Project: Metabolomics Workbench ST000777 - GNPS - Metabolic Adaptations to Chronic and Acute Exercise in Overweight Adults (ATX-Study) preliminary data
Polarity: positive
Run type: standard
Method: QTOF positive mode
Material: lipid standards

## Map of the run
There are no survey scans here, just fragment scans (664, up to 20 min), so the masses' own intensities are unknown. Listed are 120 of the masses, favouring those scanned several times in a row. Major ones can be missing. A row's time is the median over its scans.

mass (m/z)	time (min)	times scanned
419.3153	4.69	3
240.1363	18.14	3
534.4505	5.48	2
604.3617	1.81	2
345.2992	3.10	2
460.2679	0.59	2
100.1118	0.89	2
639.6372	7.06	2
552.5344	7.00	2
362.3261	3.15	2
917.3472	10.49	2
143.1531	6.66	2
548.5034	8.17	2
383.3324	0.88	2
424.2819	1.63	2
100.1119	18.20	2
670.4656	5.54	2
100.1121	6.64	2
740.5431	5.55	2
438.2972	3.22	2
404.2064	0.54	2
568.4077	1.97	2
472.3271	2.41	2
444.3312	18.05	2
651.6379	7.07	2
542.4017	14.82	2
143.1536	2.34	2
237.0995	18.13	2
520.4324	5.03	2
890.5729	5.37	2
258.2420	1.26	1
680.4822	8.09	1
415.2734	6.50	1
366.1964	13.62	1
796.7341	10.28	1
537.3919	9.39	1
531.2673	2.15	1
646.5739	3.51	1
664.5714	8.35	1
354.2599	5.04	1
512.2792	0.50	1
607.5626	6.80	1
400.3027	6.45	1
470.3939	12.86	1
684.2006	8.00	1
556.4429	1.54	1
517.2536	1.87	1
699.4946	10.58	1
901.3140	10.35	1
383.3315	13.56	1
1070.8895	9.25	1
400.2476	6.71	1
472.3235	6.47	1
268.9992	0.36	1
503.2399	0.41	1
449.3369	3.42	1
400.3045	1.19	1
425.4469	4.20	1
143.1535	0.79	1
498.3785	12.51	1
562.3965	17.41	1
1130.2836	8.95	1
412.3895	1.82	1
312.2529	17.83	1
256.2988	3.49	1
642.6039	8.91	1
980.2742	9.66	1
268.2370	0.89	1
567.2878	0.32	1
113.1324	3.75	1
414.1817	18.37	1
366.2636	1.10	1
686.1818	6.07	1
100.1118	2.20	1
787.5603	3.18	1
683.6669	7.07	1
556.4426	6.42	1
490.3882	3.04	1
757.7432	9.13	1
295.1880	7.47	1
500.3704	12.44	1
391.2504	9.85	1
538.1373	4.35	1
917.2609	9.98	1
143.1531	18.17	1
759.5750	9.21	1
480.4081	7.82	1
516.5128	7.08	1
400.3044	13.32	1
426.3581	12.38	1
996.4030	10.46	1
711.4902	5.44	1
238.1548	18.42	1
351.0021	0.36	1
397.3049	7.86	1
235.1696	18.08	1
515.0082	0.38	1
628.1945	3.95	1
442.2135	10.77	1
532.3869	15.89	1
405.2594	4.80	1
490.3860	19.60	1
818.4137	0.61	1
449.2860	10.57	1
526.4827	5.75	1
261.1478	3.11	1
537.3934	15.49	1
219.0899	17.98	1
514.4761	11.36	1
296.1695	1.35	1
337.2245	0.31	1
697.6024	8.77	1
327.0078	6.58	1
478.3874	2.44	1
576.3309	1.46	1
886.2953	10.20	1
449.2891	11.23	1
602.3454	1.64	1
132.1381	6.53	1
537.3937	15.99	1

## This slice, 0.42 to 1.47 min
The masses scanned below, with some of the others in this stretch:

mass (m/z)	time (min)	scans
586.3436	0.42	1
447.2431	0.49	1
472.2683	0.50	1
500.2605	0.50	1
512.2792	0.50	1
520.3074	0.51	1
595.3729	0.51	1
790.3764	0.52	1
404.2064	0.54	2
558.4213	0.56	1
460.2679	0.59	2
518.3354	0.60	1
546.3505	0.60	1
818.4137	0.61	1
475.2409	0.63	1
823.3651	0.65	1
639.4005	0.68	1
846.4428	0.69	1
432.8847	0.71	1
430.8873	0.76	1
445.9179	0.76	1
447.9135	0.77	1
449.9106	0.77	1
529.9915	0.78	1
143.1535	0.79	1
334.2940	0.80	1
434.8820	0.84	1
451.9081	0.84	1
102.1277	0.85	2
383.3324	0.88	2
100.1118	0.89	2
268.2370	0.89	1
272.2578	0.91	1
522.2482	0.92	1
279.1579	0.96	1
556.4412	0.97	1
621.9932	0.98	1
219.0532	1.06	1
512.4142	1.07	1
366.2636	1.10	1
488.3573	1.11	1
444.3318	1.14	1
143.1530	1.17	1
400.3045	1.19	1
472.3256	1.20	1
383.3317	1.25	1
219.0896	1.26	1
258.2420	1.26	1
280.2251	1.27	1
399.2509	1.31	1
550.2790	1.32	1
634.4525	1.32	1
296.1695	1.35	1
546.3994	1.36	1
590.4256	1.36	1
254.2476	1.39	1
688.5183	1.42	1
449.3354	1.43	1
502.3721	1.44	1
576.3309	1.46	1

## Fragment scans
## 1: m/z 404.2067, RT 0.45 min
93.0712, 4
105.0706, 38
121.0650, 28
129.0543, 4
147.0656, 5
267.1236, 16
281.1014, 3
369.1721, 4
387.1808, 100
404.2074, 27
Ion C22H30NO6+, likely [M+NH4]+ of C22H26O6; structure open.
Chance of each structure for C22H26O6 [M+NH4]+: Cc1ccc(C2OC3COC(c4ccc(C)cc4)OC3C(C(O)CO)O2)cc1, p=0.47; Cc1cccc(C2OC3COC(c4cccc(C)c4)OC3C(C(O)CO)O2)c1, p=0.06; Cc1ccccc1C1OC2COC(c3ccccc3C)OC2C(C(O)CO)O1, p=0.05; Cc1ccc(C2OCC(C3OC(c4ccc(C)cc4)OC3C(O)CO)O2)cc1, p=0.04; something else, p=0.38

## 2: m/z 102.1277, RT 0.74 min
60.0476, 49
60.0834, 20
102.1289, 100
Tentative composition C6H16N+.

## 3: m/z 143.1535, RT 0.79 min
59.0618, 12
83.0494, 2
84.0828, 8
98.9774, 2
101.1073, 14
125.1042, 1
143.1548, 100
Neutral losses: C3H6 to 101.1073. Ion C8H19N2+, likely [M+H]+ of C8H18N2; structure open.

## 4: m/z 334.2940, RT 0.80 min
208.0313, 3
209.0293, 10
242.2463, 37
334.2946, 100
Tentative composition C18H40NO4+.

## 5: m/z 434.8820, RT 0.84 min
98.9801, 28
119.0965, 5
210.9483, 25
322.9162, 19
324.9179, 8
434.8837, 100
Likely inorganic or metal-containing ion.

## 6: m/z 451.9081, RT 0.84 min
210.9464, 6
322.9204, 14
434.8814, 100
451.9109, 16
Likely inorganic or metal-containing ion.

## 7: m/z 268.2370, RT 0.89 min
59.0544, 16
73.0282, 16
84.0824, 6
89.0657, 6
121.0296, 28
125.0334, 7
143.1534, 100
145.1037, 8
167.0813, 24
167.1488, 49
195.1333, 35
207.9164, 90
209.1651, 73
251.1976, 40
Neutral losses: C3H9N to 209.1651. Fragments with one fitting formula: 143.1534 C8H19N2+.

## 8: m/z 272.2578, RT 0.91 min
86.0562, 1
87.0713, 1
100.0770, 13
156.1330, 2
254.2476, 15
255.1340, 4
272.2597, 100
Neutral losses: H2O to 254.2476. Tentative composition C16H34NO2+.

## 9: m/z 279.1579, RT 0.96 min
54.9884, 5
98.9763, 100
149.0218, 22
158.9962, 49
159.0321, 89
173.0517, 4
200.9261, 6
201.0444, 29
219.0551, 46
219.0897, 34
Likely calcium adduct ion: CaC10H27N2O4+.

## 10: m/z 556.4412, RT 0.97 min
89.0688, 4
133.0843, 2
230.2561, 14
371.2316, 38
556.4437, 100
Tentative composition C28H62NO9+. A better scan would help confirm this.

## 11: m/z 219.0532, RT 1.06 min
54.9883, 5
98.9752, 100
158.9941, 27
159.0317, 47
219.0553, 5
Likely metal adduct ion.

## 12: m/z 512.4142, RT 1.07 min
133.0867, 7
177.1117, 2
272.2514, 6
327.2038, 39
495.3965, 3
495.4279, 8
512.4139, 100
Ion C26H58NO8+, likely [M+NH4]+ of C26H54O8; structure open. Class: Organooxygen compounds.
Chance of each structure for C26H54O8 [M+NH4]+: Dodecylheptaglycol, CCCCCCCCCCCCOCCOCCOCCOCCOCCOCCOCCO, p=0.15; CCCCCCCC(CCCC)OCCOCCOCCOCCOCCOCCOCCO, p=0.04; something else, p=0.81

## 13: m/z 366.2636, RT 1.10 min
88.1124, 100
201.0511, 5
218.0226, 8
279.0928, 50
Tentative composition C21H36NO4+. A better scan would help confirm this.

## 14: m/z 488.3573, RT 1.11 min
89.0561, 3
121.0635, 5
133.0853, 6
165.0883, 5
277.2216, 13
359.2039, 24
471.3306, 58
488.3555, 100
Neutral losses: NH3 to 471.3306. Tentatively CC(C)(C)CC(C)(C)c1ccc(OCCOCCOCCOCCOCCOCCO)cc1 or a related isomer (C26H46O7, [M+NH4]+). Class: Benzene and substituted derivatives.
Chance of each structure for C26H46O7 [M+NH4]+: CC(C)(C)CC(C)(C)c1ccc(OCCOCCOCCOCCOCCOCCO)cc1, p=0.46; something else, p=0.54

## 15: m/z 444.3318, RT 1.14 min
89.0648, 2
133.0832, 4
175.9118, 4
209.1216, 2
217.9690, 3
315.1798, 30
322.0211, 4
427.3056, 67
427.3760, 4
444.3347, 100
Neutral losses: NH3 to 427.3056. Tentatively CC(C)(C)CC(C)(C)c1ccc(OCCOCCOCCOCCOCCO)cc1 or a related isomer (C24H42O6, [M+NH4]+). Class: Benzene and substituted derivatives.
Chance of each structure for C24H42O6 [M+NH4]+: CC(C)(C)CC(C)(C)c1ccc(OCCOCCOCCOCCOCCO)cc1, p=0.44; something else, p=0.56

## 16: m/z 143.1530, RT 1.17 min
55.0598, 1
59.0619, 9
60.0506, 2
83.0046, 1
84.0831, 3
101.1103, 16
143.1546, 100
Tentative composition C8H19N2+. A better scan would help confirm this.

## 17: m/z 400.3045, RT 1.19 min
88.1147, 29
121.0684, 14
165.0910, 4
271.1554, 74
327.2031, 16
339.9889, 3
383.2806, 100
Neutral losses: NH3 to 383.2806. Peaks explained: 383.2806 C22H39O5+, 271.1554 C14H23O5+, 165.0910 C10H13O2+. Tentatively Triton X-45(n=4), CC(C)(C)CC(C)(C)c1ccc(OCCOCCOCCOCCO)cc1 or a related isomer (C22H38O5, [M+NH4]+). Class: Benzene and substituted derivatives.
Chance of each structure for C22H38O5 [M+NH4]+: Triton X-45(n=4), CC(C)(C)CC(C)(C)c1ccc(OCCOCCOCCOCCO)cc1, p=0.38; something else, p=0.62

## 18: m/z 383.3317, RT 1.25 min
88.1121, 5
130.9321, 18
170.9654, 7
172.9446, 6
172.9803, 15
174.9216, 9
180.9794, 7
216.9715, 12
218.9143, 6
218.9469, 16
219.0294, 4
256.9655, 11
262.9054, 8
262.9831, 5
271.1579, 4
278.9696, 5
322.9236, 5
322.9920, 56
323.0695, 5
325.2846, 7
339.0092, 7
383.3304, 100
Fragments with one fitting formula: 88.1121 C5H14N+.

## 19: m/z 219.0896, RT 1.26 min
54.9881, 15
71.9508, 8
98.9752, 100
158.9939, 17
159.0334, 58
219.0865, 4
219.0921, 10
Likely metal adduct ion.

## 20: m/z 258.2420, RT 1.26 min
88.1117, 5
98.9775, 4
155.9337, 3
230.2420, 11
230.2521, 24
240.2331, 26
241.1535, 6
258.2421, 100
Neutral losses: H2O to 240.2331. Fragment formulas: 240.2331 C15H30NO+, 88.1117 C5H14N+. Tentative composition C15H32NO2+.

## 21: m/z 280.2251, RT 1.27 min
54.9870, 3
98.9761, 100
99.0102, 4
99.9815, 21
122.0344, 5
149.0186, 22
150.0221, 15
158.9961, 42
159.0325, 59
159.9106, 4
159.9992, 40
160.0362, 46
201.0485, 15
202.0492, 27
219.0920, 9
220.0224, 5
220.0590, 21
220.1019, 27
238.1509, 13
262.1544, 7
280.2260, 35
Tentative composition C15H31NNaO2+. Another ion of the same compound would help confirm this. Much of the strong signal is not assigned to this ion.

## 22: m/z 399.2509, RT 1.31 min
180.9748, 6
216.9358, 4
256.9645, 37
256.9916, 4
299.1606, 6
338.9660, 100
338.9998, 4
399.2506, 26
Tentative composition C18H40O7P+. Much of the strong signal is not assigned to this ion.

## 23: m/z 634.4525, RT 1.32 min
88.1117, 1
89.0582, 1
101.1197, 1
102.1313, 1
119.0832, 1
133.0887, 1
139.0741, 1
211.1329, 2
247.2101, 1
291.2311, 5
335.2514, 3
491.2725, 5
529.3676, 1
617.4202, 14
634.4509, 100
Tentative composition C33H64NO10+. A better scan would help confirm this.

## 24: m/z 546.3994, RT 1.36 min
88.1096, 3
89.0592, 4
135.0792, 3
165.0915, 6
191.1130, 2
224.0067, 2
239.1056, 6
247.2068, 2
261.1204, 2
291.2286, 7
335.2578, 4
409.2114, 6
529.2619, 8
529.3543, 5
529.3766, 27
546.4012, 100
Neutral losses: NH3 to 529.3766. Ion C29H56NO8+, likely [M+NH4]+ of C29H52O8; structure open. A better scan would help confirm this.
Chance of each structure for C29H52O8 [M+NH4]+: CCCCCCCCCc1ccc(OCCOCCOCCOCCOCCOCCOCCO)cc1, p=0.28; CCCCCCC(C)(C)c1ccc(OCCOCCOCCOCCOCCOCCOCCO)cc1, p=0.21; CC(C)CCCCCCc1ccc(OCCOCCOCCOCCOCCOCCOCCO)cc1, p=0.03; something else, p=0.48

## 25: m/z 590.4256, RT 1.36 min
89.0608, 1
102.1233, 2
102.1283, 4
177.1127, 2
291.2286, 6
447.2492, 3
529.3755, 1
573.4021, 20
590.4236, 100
The ion is C31H60NO9+.

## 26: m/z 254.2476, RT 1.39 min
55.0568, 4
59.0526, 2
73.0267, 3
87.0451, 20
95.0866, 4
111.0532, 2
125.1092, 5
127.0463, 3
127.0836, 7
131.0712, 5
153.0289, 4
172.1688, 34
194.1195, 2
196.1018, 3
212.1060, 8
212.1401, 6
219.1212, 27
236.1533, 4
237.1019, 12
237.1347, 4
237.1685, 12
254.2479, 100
Fragment formulas: 172.1688 C10H22NO+, 95.0866 C7H11+. Tentative composition C16H32NO+.

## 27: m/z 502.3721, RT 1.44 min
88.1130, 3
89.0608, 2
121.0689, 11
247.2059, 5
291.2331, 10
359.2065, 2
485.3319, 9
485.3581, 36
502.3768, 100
Tentative composition C27H52NO7+. A better scan would help confirm this.

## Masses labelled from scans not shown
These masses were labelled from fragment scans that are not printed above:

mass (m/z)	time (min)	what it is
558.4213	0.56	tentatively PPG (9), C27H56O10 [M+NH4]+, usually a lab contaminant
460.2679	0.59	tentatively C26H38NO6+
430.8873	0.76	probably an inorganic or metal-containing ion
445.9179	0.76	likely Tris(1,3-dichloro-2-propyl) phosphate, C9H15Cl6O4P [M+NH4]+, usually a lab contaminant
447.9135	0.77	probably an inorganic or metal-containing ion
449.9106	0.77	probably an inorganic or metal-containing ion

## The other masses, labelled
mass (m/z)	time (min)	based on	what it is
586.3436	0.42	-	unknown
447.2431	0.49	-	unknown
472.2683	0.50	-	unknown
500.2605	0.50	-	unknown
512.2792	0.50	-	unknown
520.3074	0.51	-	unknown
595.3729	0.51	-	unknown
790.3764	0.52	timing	probably [2M+NH4]+ of the molecule that gives 404.2064 (C22H26O6)
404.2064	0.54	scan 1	probably C22H26O6 [M+NH4]+
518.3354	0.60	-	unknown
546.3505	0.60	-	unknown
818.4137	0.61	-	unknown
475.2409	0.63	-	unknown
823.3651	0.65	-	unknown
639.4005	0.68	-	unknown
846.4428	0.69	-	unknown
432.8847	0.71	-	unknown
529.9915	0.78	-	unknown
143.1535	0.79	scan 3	probably C8H18N2 [M+H]+
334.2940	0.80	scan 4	tentatively C18H40NO4+
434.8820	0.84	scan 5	probably an inorganic or metal-containing ion
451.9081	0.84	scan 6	probably an inorganic or metal-containing ion
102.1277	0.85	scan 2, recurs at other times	tentatively C6H16N+ (perhaps background, or a peak's tail)
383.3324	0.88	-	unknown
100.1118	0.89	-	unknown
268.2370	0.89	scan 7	unknown
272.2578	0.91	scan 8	tentatively C16H34NO2+
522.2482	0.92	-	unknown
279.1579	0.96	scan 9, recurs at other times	probably a calcium adduct ion (perhaps background, or a peak's tail)
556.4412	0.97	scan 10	tentatively C28H62NO9+
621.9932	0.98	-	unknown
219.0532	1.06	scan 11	probably a metal adduct ion
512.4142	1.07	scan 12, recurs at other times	probably C26H54O8 [M+NH4]+ (perhaps background, or a peak's tail)
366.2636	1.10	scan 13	tentatively C21H36NO4+
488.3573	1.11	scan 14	tentatively CC(C)(C)CC(C)(C)c1ccc(OCCOCCOCCOCCOCCOCCO)cc1 or an isomer, C26H46O7 [M+NH4]+, usually a lab contaminant
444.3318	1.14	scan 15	tentatively CC(C)(C)CC(C)(C)c1ccc(OCCOCCOCCOCCOCCO)cc1 or an isomer, C24H42O6 [M+NH4]+, usually a lab contaminant
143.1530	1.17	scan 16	tentatively C8H19N2+
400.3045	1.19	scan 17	tentatively Triton X-45(n=4) or an isomer, C22H38O5 [M+NH4]+, usually a lab contaminant
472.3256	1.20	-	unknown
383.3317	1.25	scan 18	unknown
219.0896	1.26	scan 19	probably a metal adduct ion
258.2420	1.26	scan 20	tentatively C15H32NO2+
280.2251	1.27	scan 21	tentatively C15H31NNaO2+ (the spectrum may be mixed)
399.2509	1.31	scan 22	tentatively C18H40O7P+ (the spectrum may be mixed)
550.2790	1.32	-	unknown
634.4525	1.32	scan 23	tentatively C33H64NO10+, in a PEG-type series, so probably a contaminant
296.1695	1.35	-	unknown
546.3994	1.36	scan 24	probably C29H52O8 [M+NH4]+, in a PEG-type series, so probably a contaminant
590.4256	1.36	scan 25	C31H60NO9+, in a PEG-type series, so probably a contaminant
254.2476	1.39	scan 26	tentatively C16H32NO+
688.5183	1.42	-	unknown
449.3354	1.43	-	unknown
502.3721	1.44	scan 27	tentatively C27H52NO7+, in a PEG-type series, so probably a contaminant
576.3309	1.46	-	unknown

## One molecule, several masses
- At 0.54 min, 2 masses probably come from one molecule, C22H26O6: 404.2064 [M+NH4]+ and 790.3764 [2M+NH4]+.